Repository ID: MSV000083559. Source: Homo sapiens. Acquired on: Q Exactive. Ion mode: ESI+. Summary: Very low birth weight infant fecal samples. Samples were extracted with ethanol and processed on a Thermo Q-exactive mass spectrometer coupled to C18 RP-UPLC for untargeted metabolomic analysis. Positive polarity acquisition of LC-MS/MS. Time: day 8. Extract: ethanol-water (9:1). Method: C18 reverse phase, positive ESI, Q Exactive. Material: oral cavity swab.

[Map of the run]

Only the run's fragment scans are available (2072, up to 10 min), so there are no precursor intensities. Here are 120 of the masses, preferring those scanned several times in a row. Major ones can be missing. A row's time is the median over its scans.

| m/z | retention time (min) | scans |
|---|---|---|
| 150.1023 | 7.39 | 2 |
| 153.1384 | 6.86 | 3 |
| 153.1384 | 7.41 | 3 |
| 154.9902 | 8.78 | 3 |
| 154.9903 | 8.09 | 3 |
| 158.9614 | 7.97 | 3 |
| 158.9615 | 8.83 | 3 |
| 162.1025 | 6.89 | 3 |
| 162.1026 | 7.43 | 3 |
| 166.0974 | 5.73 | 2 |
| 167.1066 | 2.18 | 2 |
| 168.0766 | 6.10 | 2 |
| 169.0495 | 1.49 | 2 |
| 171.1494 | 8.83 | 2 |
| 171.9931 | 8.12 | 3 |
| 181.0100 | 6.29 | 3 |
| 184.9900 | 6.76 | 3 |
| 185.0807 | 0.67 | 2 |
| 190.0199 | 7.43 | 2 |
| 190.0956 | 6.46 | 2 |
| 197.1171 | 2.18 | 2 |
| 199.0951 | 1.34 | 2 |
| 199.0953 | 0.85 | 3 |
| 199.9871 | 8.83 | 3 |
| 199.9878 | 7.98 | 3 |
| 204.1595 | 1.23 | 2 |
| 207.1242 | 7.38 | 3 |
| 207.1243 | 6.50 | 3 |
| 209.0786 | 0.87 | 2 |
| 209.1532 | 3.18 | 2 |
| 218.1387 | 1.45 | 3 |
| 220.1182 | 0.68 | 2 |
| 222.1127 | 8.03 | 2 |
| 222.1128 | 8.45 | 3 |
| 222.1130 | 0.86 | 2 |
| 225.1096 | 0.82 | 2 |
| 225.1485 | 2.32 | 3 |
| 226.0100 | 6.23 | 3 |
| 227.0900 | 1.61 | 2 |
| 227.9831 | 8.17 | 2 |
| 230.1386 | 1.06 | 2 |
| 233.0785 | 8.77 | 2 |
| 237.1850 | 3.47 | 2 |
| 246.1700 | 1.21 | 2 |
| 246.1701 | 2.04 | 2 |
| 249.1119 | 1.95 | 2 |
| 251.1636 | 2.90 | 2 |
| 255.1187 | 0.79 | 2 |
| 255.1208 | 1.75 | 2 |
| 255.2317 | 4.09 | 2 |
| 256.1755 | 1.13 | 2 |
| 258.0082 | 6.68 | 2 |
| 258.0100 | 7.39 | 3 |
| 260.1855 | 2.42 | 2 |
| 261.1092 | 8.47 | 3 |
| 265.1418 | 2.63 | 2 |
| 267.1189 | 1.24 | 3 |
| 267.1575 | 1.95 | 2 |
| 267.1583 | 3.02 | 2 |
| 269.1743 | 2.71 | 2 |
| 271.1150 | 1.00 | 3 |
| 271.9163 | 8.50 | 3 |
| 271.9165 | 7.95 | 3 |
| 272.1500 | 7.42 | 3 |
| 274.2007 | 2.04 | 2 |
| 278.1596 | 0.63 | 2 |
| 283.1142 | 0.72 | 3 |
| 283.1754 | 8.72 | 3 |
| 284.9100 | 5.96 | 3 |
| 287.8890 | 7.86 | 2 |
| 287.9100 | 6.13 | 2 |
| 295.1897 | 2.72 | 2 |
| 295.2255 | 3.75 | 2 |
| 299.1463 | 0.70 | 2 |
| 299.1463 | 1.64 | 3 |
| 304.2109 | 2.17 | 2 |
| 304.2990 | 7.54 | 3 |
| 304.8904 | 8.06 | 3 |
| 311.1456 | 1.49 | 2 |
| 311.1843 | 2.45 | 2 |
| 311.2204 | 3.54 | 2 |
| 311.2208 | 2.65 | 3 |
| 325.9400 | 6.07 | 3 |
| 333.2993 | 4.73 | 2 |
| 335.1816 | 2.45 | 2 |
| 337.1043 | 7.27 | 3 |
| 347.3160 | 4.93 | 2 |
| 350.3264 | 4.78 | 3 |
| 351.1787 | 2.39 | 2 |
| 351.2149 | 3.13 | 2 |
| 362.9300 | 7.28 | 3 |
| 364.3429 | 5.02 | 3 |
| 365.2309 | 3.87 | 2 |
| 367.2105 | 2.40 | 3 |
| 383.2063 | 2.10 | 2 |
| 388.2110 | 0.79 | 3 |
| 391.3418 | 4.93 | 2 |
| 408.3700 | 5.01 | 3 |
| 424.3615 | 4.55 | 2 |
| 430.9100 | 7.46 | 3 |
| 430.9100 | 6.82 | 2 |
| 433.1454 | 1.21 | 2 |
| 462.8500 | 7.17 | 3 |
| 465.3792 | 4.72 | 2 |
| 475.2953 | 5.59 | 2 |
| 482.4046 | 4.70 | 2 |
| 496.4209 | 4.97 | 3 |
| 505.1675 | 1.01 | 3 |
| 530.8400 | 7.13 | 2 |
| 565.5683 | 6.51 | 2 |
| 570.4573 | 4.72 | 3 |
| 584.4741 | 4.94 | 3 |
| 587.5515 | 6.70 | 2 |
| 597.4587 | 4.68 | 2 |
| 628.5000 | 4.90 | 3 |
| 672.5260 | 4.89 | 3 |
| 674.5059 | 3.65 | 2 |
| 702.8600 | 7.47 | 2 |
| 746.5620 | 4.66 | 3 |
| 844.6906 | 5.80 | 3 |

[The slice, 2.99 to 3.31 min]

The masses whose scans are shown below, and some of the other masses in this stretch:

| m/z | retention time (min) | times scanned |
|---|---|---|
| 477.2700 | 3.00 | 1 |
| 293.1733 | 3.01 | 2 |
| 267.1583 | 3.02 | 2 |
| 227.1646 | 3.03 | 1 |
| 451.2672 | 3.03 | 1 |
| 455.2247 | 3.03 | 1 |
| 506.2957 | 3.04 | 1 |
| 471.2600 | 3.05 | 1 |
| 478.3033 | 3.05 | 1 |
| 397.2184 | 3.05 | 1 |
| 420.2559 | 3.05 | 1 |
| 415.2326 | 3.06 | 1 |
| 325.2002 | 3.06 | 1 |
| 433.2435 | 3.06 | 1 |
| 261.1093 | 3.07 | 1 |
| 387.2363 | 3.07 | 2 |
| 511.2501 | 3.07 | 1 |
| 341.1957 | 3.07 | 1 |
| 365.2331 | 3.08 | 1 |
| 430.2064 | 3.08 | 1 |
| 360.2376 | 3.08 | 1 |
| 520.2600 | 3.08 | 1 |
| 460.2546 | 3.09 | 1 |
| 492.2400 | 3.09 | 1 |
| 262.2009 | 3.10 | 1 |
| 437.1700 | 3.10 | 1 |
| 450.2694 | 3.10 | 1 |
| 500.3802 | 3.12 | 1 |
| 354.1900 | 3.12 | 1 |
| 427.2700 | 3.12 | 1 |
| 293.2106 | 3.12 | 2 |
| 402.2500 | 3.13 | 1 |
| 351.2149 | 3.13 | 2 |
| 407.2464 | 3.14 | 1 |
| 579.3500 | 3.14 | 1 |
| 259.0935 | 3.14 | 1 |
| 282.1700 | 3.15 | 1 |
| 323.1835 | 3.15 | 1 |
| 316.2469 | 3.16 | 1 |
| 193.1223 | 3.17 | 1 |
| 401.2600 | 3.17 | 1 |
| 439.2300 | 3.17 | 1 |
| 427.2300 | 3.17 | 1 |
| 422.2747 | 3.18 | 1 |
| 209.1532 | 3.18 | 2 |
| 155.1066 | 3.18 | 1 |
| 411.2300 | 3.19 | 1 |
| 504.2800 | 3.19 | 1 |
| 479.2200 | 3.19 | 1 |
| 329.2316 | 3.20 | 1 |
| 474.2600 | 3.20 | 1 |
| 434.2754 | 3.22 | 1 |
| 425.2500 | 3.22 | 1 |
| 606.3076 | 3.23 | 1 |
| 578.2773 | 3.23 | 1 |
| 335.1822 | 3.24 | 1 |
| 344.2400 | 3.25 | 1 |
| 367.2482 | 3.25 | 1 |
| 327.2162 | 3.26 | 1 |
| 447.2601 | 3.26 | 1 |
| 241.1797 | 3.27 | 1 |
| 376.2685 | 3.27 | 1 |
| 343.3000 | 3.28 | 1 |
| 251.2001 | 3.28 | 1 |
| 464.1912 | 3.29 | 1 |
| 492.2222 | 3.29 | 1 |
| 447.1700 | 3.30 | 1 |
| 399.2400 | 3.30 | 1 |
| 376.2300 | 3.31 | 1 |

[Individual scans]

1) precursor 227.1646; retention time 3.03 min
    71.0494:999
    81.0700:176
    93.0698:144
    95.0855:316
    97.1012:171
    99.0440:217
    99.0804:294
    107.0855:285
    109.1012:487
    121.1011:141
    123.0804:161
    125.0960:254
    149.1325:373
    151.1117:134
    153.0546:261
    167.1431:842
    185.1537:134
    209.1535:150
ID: C13H23O3+; most likely C13H22O3 as [M+H]+. No structure assigned.
Annotated peaks: 71.0494 C4H7O+ | 81.0700 C6H9+ | 93.0698 C7H9+ | 95.0855 C7H11+ | 97.1012 C7H13+ | 99.0440 C5H7O2+ | 99.0804 C6H11O+ | 107.0855 C8H11+ | 109.1012 C8H13+ | 121.1011 C9H13+ | 123.0804 C8H11O+ | 125.0960 C8H13O+ | 149.1325 C11H17+ loss of C2H6O3 | 151.1117 C10H15O+ loss of C3H8O2 | 167.1431 C11H19O+ loss of C2H4O2 | 185.1537 C11H21O2+ loss of C2H2O | 209.1535 C13H21O2+ loss of H2O

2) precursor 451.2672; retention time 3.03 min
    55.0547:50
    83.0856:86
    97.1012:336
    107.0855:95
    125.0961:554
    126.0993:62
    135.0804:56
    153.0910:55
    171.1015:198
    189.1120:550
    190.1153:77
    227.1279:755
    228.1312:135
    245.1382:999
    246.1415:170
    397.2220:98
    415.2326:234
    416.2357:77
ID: By mass alone: 107.0855 C8H11+, 97.1012 C7H13+, 83.0856 C6H11+, 55.0547 C4H7+. No confident formula. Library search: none.

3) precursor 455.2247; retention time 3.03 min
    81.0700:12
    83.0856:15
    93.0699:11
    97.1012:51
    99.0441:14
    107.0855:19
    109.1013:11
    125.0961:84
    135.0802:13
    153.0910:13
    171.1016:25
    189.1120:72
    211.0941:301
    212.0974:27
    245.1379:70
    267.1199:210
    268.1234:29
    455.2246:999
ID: Best ion formula, uncertain: C21H36NaO9+.
Annotated peaks: 83.0856 C6H11+ | 97.1012 C7H13+ | 99.0441 C5H7O2+ | 107.0855 C8H11+ | 125.0961 C8H13O+ | 135.0802 C9H11O+ | 153.0910 C9H13O2+ | 171.1016 C9H15O3+ | 189.1120 C9H17O4+ | 211.0941 C9H16NaO4+ | 245.1379 C12H21O5+ | 267.1199 C12H20NaO5+ | 455.2246 C21H36NaO9+ (precursor)

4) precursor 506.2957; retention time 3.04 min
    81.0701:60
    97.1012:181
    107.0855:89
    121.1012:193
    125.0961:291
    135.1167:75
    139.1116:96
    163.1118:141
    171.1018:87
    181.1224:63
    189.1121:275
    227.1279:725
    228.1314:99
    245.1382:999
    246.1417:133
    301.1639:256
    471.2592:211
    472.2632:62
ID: Best ion formula, uncertain: C24H44NO10+.
Annotated peaks: 81.0701 C6H9+ | 97.1012 C7H13+ | 107.0855 C8H11+ | 121.1012 C9H13+ | 125.0961 C8H13O+ | 135.1167 C10H15+ | 139.1116 C9H15O+ | 163.1118 C11H15O+ | 171.1018 C9H15O3+ | 181.1224 C11H17O2+ | 189.1121 C9H17O4+ | 227.1279 C12H19O4+ | 245.1382 C12H21O5+ | 301.1639 C15H25O6+ | 471.2592 C24H39O9+ loss of H2O + NH3

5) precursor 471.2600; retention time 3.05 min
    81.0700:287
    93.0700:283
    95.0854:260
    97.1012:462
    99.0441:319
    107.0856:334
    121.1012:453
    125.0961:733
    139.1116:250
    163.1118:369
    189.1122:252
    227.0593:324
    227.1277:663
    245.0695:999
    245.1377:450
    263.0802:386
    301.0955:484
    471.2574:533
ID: Composition C24H39O9+; not identified further. This scan alone may not settle the call.
Annotated peaks: 81.0700 C6H9+ | 93.0700 C7H9+ | 95.0854 C7H11+ | 97.1012 C7H13+ | 99.0441 C5H7O2+ | 107.0856 C8H11+ | 121.1012 C9H13+ | 125.0961 C8H13O+ | 139.1116 C9H15O+ | 163.1118 C11H15O+ | 189.1122 C9H17O4+ | 227.1277 C12H19O4+ | 245.1377 C12H21O5+ | 471.2574 C24H39O9+ (precursor)

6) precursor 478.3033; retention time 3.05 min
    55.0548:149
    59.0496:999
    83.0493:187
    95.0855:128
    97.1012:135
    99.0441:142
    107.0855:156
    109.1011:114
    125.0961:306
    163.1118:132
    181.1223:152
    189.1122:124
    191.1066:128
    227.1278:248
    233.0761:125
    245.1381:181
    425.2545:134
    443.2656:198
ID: C23H44NO9+; most likely C23H40O9 as [M+NH4]+. No structure assigned.
Annotated peaks: 55.0548 C4H7+ | 59.0496 C3H7O+ | 83.0493 C5H7O+ | 95.0855 C7H11+ | 97.1012 C7H13+ | 99.0441 C5H7O2+ | 107.0855 C8H11+ | 109.1011 C8H13+ | 125.0961 C8H13O+ | 163.1118 C11H15O+ | 181.1223 C11H17O2+ | 189.1122 C9H17O4+ | 191.1066 C12H15O2+ | 227.1278 C12H19O4+ | 245.1381 C12H21O5+ | 425.2545 C23H37O7+ loss of 2 H2O + NH3 | 443.2656 C23H39O8+ loss of H2O + NH3

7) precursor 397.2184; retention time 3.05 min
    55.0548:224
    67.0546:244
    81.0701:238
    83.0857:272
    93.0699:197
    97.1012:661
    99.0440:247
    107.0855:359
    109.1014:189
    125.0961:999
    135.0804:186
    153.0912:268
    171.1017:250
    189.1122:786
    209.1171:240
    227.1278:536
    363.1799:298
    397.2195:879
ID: By mass alone: 109.1014 C8H13+, 107.0855 C8H11+, 97.1012 C7H13+, 93.0699 C7H9+, 83.0857 C6H11+, 81.0701 C6H9+, 67.0546 C5H7+, 55.0548 C4H7+. Ranked ion formulas (unconfirmed): C19H34NaO7+ 0.11. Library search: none.

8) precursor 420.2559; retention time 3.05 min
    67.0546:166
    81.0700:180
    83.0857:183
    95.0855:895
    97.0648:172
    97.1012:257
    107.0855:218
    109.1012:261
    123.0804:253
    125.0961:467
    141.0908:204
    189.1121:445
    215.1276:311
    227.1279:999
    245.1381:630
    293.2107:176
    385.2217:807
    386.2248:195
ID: Best ion formula, uncertain: C20H38NO8+.
Annotated peaks: 67.0546 C5H7+ | 81.0700 C6H9+ | 83.0857 C6H11+ | 95.0855 C7H11+ | 97.0648 C6H9O+ | 97.1012 C7H13+ | 107.0855 C8H11+ | 109.1012 C8H13+ | 123.0804 C8H11O+ | 125.0961 C8H13O+ | 141.0908 C8H13O2+ | 189.1121 C9H17O4+ | 215.1276 C11H19O4+ | 227.1279 C12H19O4+ | 245.1381 C12H21O5+ | 293.2107 C18H29O3+ | 385.2217 C20H33O7+ loss of H2O + NH3

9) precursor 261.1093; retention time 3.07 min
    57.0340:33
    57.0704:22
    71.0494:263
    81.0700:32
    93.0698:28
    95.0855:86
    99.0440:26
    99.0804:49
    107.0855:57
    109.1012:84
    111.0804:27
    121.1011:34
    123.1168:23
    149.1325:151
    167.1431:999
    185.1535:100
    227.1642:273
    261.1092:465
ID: Composition C13H18NaO4+; not identified further. Another ion of the same compound would help confirm this. Much of the strong signal is not assigned to this ion.

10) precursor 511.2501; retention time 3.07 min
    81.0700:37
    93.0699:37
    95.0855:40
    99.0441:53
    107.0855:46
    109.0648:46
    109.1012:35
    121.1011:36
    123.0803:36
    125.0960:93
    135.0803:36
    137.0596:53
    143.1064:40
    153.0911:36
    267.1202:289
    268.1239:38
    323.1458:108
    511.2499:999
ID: Best ion formula, uncertain: C24H40NaO10+.
Annotated peaks: 81.0700 C6H9+ | 93.0699 C7H9+ | 95.0855 C7H11+ | 99.0441 C5H7O2+ | 107.0855 C8H11+ | 109.0648 C7H9O+ | 109.1012 C8H13+ | 121.1011 C9H13+ | 123.0803 C8H11O+ | 125.0960 C8H13O+ | 135.0803 C9H11O+ | 137.0596 C8H9O2+ | 143.1064 C8H15O2+ | 153.0911 C9H13O2+ | 267.1202 C12H20NaO5+ | 323.1458 C15H24NaO6+ | 511.2499 C24H40NaO10+ (precursor)

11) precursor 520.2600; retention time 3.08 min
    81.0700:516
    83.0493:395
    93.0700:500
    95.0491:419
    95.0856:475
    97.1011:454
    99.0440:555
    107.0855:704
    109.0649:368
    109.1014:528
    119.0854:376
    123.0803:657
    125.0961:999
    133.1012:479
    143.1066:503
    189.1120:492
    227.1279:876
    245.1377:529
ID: By mass alone: 133.1012 C10H13+, 119.0854 C9H11+, 109.1014 C8H13+, 107.0855 C8H11+, 97.1011 C7H13+, 95.0856 C7H11+, 93.0700 C7H9+, 81.0700 C6H9+. Ranked ion formulas (unconfirmed): C20H42NO14+ 0.10. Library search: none.

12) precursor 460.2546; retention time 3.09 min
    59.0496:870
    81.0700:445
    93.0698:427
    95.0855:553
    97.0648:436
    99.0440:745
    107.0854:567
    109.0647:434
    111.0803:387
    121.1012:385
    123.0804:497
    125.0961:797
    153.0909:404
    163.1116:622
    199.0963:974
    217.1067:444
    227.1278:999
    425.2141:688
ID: Best ion formula, uncertain: C22H38NO9+. This scan alone may not settle the call.
Annotated peaks: 59.0496 C3H7O+ | 81.0700 C6H9+ | 93.0698 C7H9+ | 95.0855 C7H11+ | 97.0648 C6H9O+ | 99.0440 C5H7O2+ | 107.0854 C8H11+ | 109.0647 C7H9O+ | 111.0803 C7H11O+ | 121.1012 C9H13+ | 123.0804 C8H11O+ | 125.0961 C8H13O+ | 153.0909 C9H13O2+ | 163.1116 C11H15O+ | 199.0963 C10H15O4+ | 217.1067 C10H17O5+ | 227.1278 C12H19O4+ | 425.2141 C22H33O8+ loss of H2O + NH3

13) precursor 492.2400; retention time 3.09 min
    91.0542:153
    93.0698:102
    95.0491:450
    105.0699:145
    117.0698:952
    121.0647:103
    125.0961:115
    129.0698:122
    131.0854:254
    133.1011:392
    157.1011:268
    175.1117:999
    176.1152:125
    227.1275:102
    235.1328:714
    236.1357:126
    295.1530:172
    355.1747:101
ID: Best ion formula, uncertain: C22H38NO11+. This scan alone may not settle the call.
Annotated peaks: 91.0542 C7H7+ | 93.0698 C7H9+ | 95.0491 C6H7O+ | 105.0699 C8H9+ | 117.0698 C9H9+ | 121.0647 C8H9O+ | 125.0961 C8H13O+ | 129.0698 C10H9+ | 131.0854 C10H11+ | 133.1011 C10H13+ | 157.1011 C12H13+ | 175.1117 C12H15O+ | 227.1275 C12H19O4+ | 235.1328 C14H19O3+ | 295.1530 C16H23O5+ | 355.1747 C18H27O7+

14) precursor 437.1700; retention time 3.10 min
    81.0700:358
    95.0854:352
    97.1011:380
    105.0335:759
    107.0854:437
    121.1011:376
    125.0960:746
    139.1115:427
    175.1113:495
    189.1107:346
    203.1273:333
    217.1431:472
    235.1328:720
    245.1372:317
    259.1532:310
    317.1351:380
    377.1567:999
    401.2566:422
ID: By mass alone: 121.1011 C9H13+, 107.0854 C8H11+, 97.1011 C7H13+, 95.0854 C7H11+, 81.0700 C6H9+. No confident formula. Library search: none.

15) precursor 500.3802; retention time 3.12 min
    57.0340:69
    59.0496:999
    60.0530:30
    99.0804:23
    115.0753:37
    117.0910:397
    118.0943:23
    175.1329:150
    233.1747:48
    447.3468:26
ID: [M+NH4]+ of C24H50O9, probably PPG (8), CC(O)COC(C)COC(C)COC(C)COC(C)COC(C)COC(C)COC(C)CO. Class: Organooxygen compounds.
Ranked candidates for C24H50O9 [M+NH4]+: PPG (8), CC(O)COC(C)COC(C)COC(C)COC(C)COC(C)COC(C)COC(C)CO (72%) | CC(O)COC(C)COC(C)COC(C)COCC(C)OCC(C)OCC(C)OCC(C)O (6%) | not listed (22%)
Annotated peaks: 57.0340 C3H5O+ | 59.0496 C3H7O+ | 117.0910 C6H13O2+ | 175.1329 C9H19O3+ | 233.1747 C12H25O4+

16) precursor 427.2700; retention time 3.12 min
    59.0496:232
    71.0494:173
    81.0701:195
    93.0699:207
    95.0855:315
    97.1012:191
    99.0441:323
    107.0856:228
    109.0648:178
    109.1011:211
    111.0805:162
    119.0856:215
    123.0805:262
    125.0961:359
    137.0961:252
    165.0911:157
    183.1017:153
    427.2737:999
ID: By mass alone: 119.0856 C9H11+, 109.1011 C8H13+, 107.0856 C8H11+, 97.1012 C7H13+, 95.0855 C7H11+, 93.0699 C7H9+, 81.0701 C6H9+, 59.0496 C3H7O+. Ranked ion formulas (unconfirmed): C23H39O7+ 0.38. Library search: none. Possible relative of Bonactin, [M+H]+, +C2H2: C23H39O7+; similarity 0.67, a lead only.

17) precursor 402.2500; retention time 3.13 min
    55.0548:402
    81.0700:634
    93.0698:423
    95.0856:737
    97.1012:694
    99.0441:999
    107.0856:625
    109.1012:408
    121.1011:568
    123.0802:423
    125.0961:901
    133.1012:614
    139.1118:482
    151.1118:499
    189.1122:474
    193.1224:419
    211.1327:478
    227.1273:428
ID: Best ion formula, uncertain: C20H36NO7+. Another ion of the same compound would help confirm this.
Annotated peaks: 55.0548 C4H7+ | 81.0700 C6H9+ | 93.0698 C7H9+ | 95.0856 C7H11+ | 97.1012 C7H13+ | 99.0441 C5H7O2+ | 107.0856 C8H11+ | 109.1012 C8H13+ | 121.1011 C9H13+ | 123.0802 C8H11O+ | 125.0961 C8H13O+ | 133.1012 C10H13+ | 139.1118 C9H15O+ | 151.1118 C10H15O+ | 189.1122 C9H17O4+ | 193.1224 C12H17O2+ | 211.1327 C12H19O3+ | 227.1273 C12H19O4+

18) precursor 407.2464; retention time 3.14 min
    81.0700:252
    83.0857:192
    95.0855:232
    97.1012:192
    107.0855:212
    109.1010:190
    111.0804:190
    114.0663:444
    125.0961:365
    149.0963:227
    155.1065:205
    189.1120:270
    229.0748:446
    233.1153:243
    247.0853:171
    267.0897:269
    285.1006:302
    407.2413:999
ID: By mass alone: 109.1010 C8H13+, 107.0855 C8H11+, 97.1012 C7H13+, 95.0855 C7H11+, 83.0857 C6H11+, 81.0700 C6H9+. No confident formula. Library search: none.

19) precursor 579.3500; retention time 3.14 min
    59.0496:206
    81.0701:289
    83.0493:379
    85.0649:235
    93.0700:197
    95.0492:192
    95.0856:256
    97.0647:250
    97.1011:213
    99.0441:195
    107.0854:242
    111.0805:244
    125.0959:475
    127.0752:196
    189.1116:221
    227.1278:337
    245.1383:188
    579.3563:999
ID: Best ion formula, uncertain: C32H51O9+. Another ion of the same compound would help confirm this.
Annotated peaks: 59.0496 C3H7O+ | 81.0701 C6H9+ | 83.0493 C5H7O+ | 85.0649 C5H9O+ | 93.0700 C7H9+ | 95.0492 C6H7O+ | 95.0856 C7H11+ | 97.0647 C6H9O+ | 97.1011 C7H13+ | 99.0441 C5H7O2+ | 107.0854 C8H11+ | 111.0805 C7H11O+ | 125.0959 C8H13O+ | 127.0752 C7H11O2+ | 189.1116 C9H17O4+ | 227.1278 C12H19O4+ | 245.1383 C12H21O5+ | 579.3563 C32H51O9+ (precursor)

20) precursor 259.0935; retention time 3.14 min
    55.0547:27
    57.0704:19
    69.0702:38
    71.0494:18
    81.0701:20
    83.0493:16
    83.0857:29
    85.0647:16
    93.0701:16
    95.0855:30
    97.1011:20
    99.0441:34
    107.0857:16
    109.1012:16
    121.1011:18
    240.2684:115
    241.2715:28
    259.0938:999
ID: C13H16NaO4+; most likely C13H16O4 as [M+Na]+. No structure assigned.
Annotated peaks: 55.0547 C4H7+ | 57.0704 C4H9+ | 69.0702 C5H9+ | 71.0494 C4H7O+ | 81.0701 C6H9+ | 83.0493 C5H7O+ | 83.0857 C6H11+ | 85.0647 C5H9O+ | 93.0701 C7H9+ | 95.0855 C7H11+ | 97.1011 C7H13+ | 99.0441 C5H7O2+ | 107.0857 C8H11+ | 109.1012 C8H13+ | 121.1011 C9H13+ | 259.0938 C13H16NaO4+ (precursor)

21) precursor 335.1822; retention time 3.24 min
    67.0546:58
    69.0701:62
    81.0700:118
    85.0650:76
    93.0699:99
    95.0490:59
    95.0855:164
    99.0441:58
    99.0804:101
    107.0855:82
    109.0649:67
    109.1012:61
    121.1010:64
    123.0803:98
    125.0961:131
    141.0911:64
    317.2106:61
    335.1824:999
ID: Best ion formula, uncertain: C17H28NaO5+. This scan alone may not settle the call.
Annotated peaks: 67.0546 C5H7+ | 69.0701 C5H9+ | 81.0700 C6H9+ | 85.0650 C5H9O+ | 93.0699 C7H9+ | 95.0490 C6H7O+ | 95.0855 C7H11+ | 99.0441 C5H7O2+ | 99.0804 C6H11O+ | 107.0855 C8H11+ | 109.0649 C7H9O+ | 109.1012 C8H13+ | 121.1010 C9H13+ | 123.0803 C8H11O+ | 125.0961 C8H13O+ | 141.0911 C8H13O2+ | 335.1824 C17H28NaO5+ (precursor)

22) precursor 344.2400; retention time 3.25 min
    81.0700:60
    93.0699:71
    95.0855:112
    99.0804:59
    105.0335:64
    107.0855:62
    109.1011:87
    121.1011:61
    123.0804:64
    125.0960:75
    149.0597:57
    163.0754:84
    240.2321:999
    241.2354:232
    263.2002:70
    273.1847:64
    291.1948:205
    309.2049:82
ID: Composition C18H34NO5+; not identified further. This scan alone may not settle the call.
Annotated peaks: 81.0700 C6H9+ | 93.0699 C7H9+ | 95.0855 C7H11+ | 99.0804 C6H11O+ | 105.0335 C7H5O+ | 107.0855 C8H11+ | 109.1011 C8H13+ | 121.1011 C9H13+ | 123.0804 C8H11O+ | 125.0960 C8H13O+ | 149.0597 C9H9O2+ | 163.0754 C10H11O2+ | 240.2321 C15H30NO+ | 263.2002 C17H27O2+ | 273.1847 C18H25O2+ | 291.1948 C18H27O3+ loss of 2 H2O + NH3 | 309.2049 C18H29O4+ loss of H2O + NH3

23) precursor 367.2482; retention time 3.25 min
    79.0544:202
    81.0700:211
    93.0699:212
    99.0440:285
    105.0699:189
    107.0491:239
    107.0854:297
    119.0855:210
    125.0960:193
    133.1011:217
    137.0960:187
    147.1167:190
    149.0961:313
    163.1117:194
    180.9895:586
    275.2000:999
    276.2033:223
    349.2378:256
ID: A weak lead: MG 18:4;O, C21H34O5, [M+H]+.
Annotated peaks: 79.0544 C6H7+ | 81.0700 C6H9+ | 93.0699 C7H9+ | 99.0440 C5H7O2+ | 105.0699 C8H9+ | 107.0491 C7H7O+ | 107.0854 C8H11+ | 119.0855 C9H11+ | 125.0960 C8H13O+ | 133.1011 C10H13+ | 137.0960 C9H13O+ | 147.1167 C11H15+ | 149.0961 C10H13O+ | 163.1117 C11H15O+ | 275.2000 C18H27O2+ loss of C3H8O3 | 349.2378 C21H33O4+ loss of H2O

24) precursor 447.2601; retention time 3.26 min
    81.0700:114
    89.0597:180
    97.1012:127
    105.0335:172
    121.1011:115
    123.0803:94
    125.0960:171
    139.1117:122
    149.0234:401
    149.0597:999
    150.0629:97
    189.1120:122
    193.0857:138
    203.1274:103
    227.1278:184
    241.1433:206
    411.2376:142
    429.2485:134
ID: Best ion formula, uncertain: C22H39O9+.
Annotated peaks: 81.0700 C6H9+ | 89.0597 C4H9O2+ | 97.1012 C7H13+ | 105.0335 C7H5O+ | 121.1011 C9H13+ | 123.0803 C8H11O+ | 125.0960 C8H13O+ | 139.1117 C9H15O+ | 149.0234 C8H5O3+ | 149.0597 C9H9O2+ | 189.1120 C9H17O4+ | 193.0857 C11H13O3+ | 203.1274 C10H19O4+ | 227.1278 C12H19O4+ | 241.1433 C13H21O4+ | 411.2376 C22H35O7+ loss of 2 H2O | 429.2485 C22H37O8+ loss of H2O

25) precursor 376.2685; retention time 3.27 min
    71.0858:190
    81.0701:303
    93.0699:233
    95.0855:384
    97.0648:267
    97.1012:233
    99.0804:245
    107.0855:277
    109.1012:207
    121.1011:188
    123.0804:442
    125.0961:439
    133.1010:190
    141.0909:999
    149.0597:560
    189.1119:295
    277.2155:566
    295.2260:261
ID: C19H38NO6+; most likely C19H34O6 as [M+NH4]+. No structure assigned.
Annotated peaks: 71.0858 C5H11+ | 81.0701 C6H9+ | 93.0699 C7H9+ | 95.0855 C7H11+ | 97.0648 C6H9O+ | 97.1012 C7H13+ | 99.0804 C6H11O+ | 107.0855 C8H11+ | 109.1012 C8H13+ | 121.1011 C9H13+ | 123.0804 C8H11O+ | 125.0961 C8H13O+ | 133.1010 C10H13+ | 141.0909 C8H13O2+ | 149.0597 C9H9O2+ | 189.1119 C9H17O4+ | 277.2155 C18H29O2+ | 295.2260 C18H31O3+

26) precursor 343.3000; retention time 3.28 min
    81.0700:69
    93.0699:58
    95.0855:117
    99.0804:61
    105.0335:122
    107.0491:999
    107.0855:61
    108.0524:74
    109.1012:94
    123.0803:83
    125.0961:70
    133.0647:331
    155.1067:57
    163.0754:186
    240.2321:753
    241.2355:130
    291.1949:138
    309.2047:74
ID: By mass alone: 109.1012 C8H13+, 107.0855 C8H11+, 95.0855 C7H11+, 93.0699 C7H9+, 81.0700 C6H9+. No confident formula. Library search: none.

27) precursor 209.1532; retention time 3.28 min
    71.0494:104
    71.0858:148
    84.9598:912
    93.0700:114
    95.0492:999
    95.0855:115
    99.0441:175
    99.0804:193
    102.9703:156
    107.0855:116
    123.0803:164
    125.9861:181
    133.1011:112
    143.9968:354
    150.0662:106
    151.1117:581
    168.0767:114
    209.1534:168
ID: C13H21O2+; most likely C13H20O2 as [M+H]+. No structure assigned.
Annotated peaks: 71.0494 C4H7O+ | 71.0858 C5H11+ | 93.0700 C7H9+ | 95.0492 C6H7O+ | 95.0855 C7H11+ | 99.0441 C5H7O2+ | 99.0804 C6H11O+ | 107.0855 C8H11+ | 123.0803 C8H11O+ loss of C5H10O | 133.1011 C10H13+ loss of C3H8O2 | 151.1117 C10H15O+ loss of C3H6O | 209.1534 C13H21O2+ (precursor)

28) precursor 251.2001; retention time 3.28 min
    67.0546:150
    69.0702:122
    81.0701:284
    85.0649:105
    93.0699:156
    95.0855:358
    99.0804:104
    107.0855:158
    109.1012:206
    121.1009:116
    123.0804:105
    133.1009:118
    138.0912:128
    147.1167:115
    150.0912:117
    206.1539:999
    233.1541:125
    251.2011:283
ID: C16H27O2+; most likely C16H26O2 as [M+H]+. No structure assigned.
Annotated peaks: 67.0546 C5H7+ | 69.0702 C5H9+ | 81.0701 C6H9+ | 85.0649 C5H9O+ | 93.0699 C7H9+ | 95.0855 C7H11+ | 99.0804 C6H11O+ | 107.0855 C8H11+ | 109.1012 C8H13+ | 121.1009 C9H13+ | 123.0804 C8H11O+ | 133.1009 C10H13+ | 147.1167 C11H15+ | 251.2011 C16H27O2+ (precursor)

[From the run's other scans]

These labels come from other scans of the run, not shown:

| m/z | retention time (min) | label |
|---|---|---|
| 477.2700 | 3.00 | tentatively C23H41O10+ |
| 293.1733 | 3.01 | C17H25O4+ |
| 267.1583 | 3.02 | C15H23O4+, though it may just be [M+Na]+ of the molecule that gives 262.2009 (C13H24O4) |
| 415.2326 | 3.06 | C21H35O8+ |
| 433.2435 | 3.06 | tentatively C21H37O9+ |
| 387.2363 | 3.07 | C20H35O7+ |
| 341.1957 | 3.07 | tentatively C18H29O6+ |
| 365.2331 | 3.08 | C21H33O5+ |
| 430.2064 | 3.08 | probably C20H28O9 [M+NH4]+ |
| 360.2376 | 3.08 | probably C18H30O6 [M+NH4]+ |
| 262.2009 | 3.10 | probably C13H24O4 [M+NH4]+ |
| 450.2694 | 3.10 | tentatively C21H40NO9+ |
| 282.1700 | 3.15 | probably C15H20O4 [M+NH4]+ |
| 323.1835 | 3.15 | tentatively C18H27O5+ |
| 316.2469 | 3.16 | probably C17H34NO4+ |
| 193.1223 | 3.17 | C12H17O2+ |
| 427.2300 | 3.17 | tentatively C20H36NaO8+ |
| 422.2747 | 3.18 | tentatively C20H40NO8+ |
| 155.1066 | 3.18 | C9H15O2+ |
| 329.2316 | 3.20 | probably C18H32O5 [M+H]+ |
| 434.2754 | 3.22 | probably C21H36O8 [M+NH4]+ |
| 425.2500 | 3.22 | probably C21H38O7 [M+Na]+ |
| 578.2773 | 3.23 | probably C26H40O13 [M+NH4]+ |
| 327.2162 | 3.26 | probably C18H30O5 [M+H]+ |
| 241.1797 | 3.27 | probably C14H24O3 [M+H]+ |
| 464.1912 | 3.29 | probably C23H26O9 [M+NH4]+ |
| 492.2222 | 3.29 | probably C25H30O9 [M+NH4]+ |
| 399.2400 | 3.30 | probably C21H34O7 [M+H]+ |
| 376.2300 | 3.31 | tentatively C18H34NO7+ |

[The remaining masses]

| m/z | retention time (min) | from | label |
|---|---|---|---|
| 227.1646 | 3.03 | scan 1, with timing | probably [M+H-H2O]+ of the molecule that gives 262.2009 (C13H24O4) |
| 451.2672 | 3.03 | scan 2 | unassigned |
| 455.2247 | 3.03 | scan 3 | tentatively C21H36NaO9+ |
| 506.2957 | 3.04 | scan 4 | tentatively C24H44NO10+ |
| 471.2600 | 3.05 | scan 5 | probably C24H39O9+ |
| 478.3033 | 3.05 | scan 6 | probably C23H40O9 [M+NH4]+ |
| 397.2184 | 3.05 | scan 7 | unassigned |
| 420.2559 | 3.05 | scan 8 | tentatively C20H38NO8+ |
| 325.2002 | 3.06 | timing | probably [M+H-H2O]+ of the molecule that gives 360.2376 (C18H30O6) |
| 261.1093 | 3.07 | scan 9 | probably C13H18NaO4+ (the spectrum may be mixed) |
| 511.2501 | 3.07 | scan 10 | tentatively C24H40NaO10+ |
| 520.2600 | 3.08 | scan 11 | unassigned |
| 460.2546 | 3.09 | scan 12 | tentatively C22H38NO9+ |
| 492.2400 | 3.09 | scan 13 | tentatively C22H38NO11+ |
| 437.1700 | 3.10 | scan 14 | unassigned |
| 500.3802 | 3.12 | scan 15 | likely PPG (8), C24H50O9 [M+NH4]+, usually a lab contaminant |
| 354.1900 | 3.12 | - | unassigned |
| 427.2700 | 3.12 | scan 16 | unassigned |
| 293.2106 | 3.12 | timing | probably [M+H-2H2O]+ of the molecule that gives 329.2316 (C18H32O5) |
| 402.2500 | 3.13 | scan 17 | tentatively C20H36NO7+ |
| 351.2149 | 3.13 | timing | probably [M+Na]+ of the molecule that gives 329.2316 (C18H32O5) |
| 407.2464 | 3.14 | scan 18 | unassigned |
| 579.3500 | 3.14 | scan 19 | tentatively C32H51O9+ |
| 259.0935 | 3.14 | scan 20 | probably C13H16O4 [M+Na]+ |
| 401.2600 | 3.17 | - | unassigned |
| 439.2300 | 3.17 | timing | probably [M+Na]+ of the molecule that gives 434.2754 (C21H36O8) |
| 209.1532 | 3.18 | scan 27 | probably C13H20O2 [M+H]+ |
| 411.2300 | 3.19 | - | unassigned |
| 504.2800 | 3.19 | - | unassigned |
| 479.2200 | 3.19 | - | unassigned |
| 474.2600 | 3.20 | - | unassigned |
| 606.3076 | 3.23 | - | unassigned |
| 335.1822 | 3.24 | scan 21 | tentatively C17H28NaO5+ |
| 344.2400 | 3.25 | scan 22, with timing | probably [M+NH4]+ of the molecule that gives 327.2162 (C18H30O5) |
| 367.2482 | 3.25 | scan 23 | tentatively MG 18:4;O, C21H34O5 [M+H]+ |
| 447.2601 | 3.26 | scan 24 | tentatively C22H39O9+ |
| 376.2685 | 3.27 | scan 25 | probably C19H34O6 [M+NH4]+ |
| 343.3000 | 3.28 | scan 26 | unassigned |
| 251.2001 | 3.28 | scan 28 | probably C16H26O2 [M+H]+ |
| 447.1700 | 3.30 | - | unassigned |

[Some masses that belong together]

- At 3.08 min, 2 masses probably come from one molecule, C18H30O6: 360.2376 [M+NH4]+ and 325.2002 [M+H-H2O]+.
- At 3.10 min, 2 masses probably come from one molecule, C13H24O4: 262.2009 [M+NH4]+ and 227.1646 [M+H-H2O]+.
- At 3.20 min, 3 masses probably come from one molecule, C18H32O5: 329.2316 [M+H]+, 351.2149 [M+Na]+ and 293.2106 [M+H-2H2O]+.
- At 3.22 min, 2 masses probably come from one molecule, C21H36O8: 434.2754 [M+NH4]+ and 439.2300 [M+Na]+.
- At 3.26 min, 2 masses probably come from one molecule, C18H30O5: 327.2162 [M+H]+ and 344.2400 [M+NH4]+.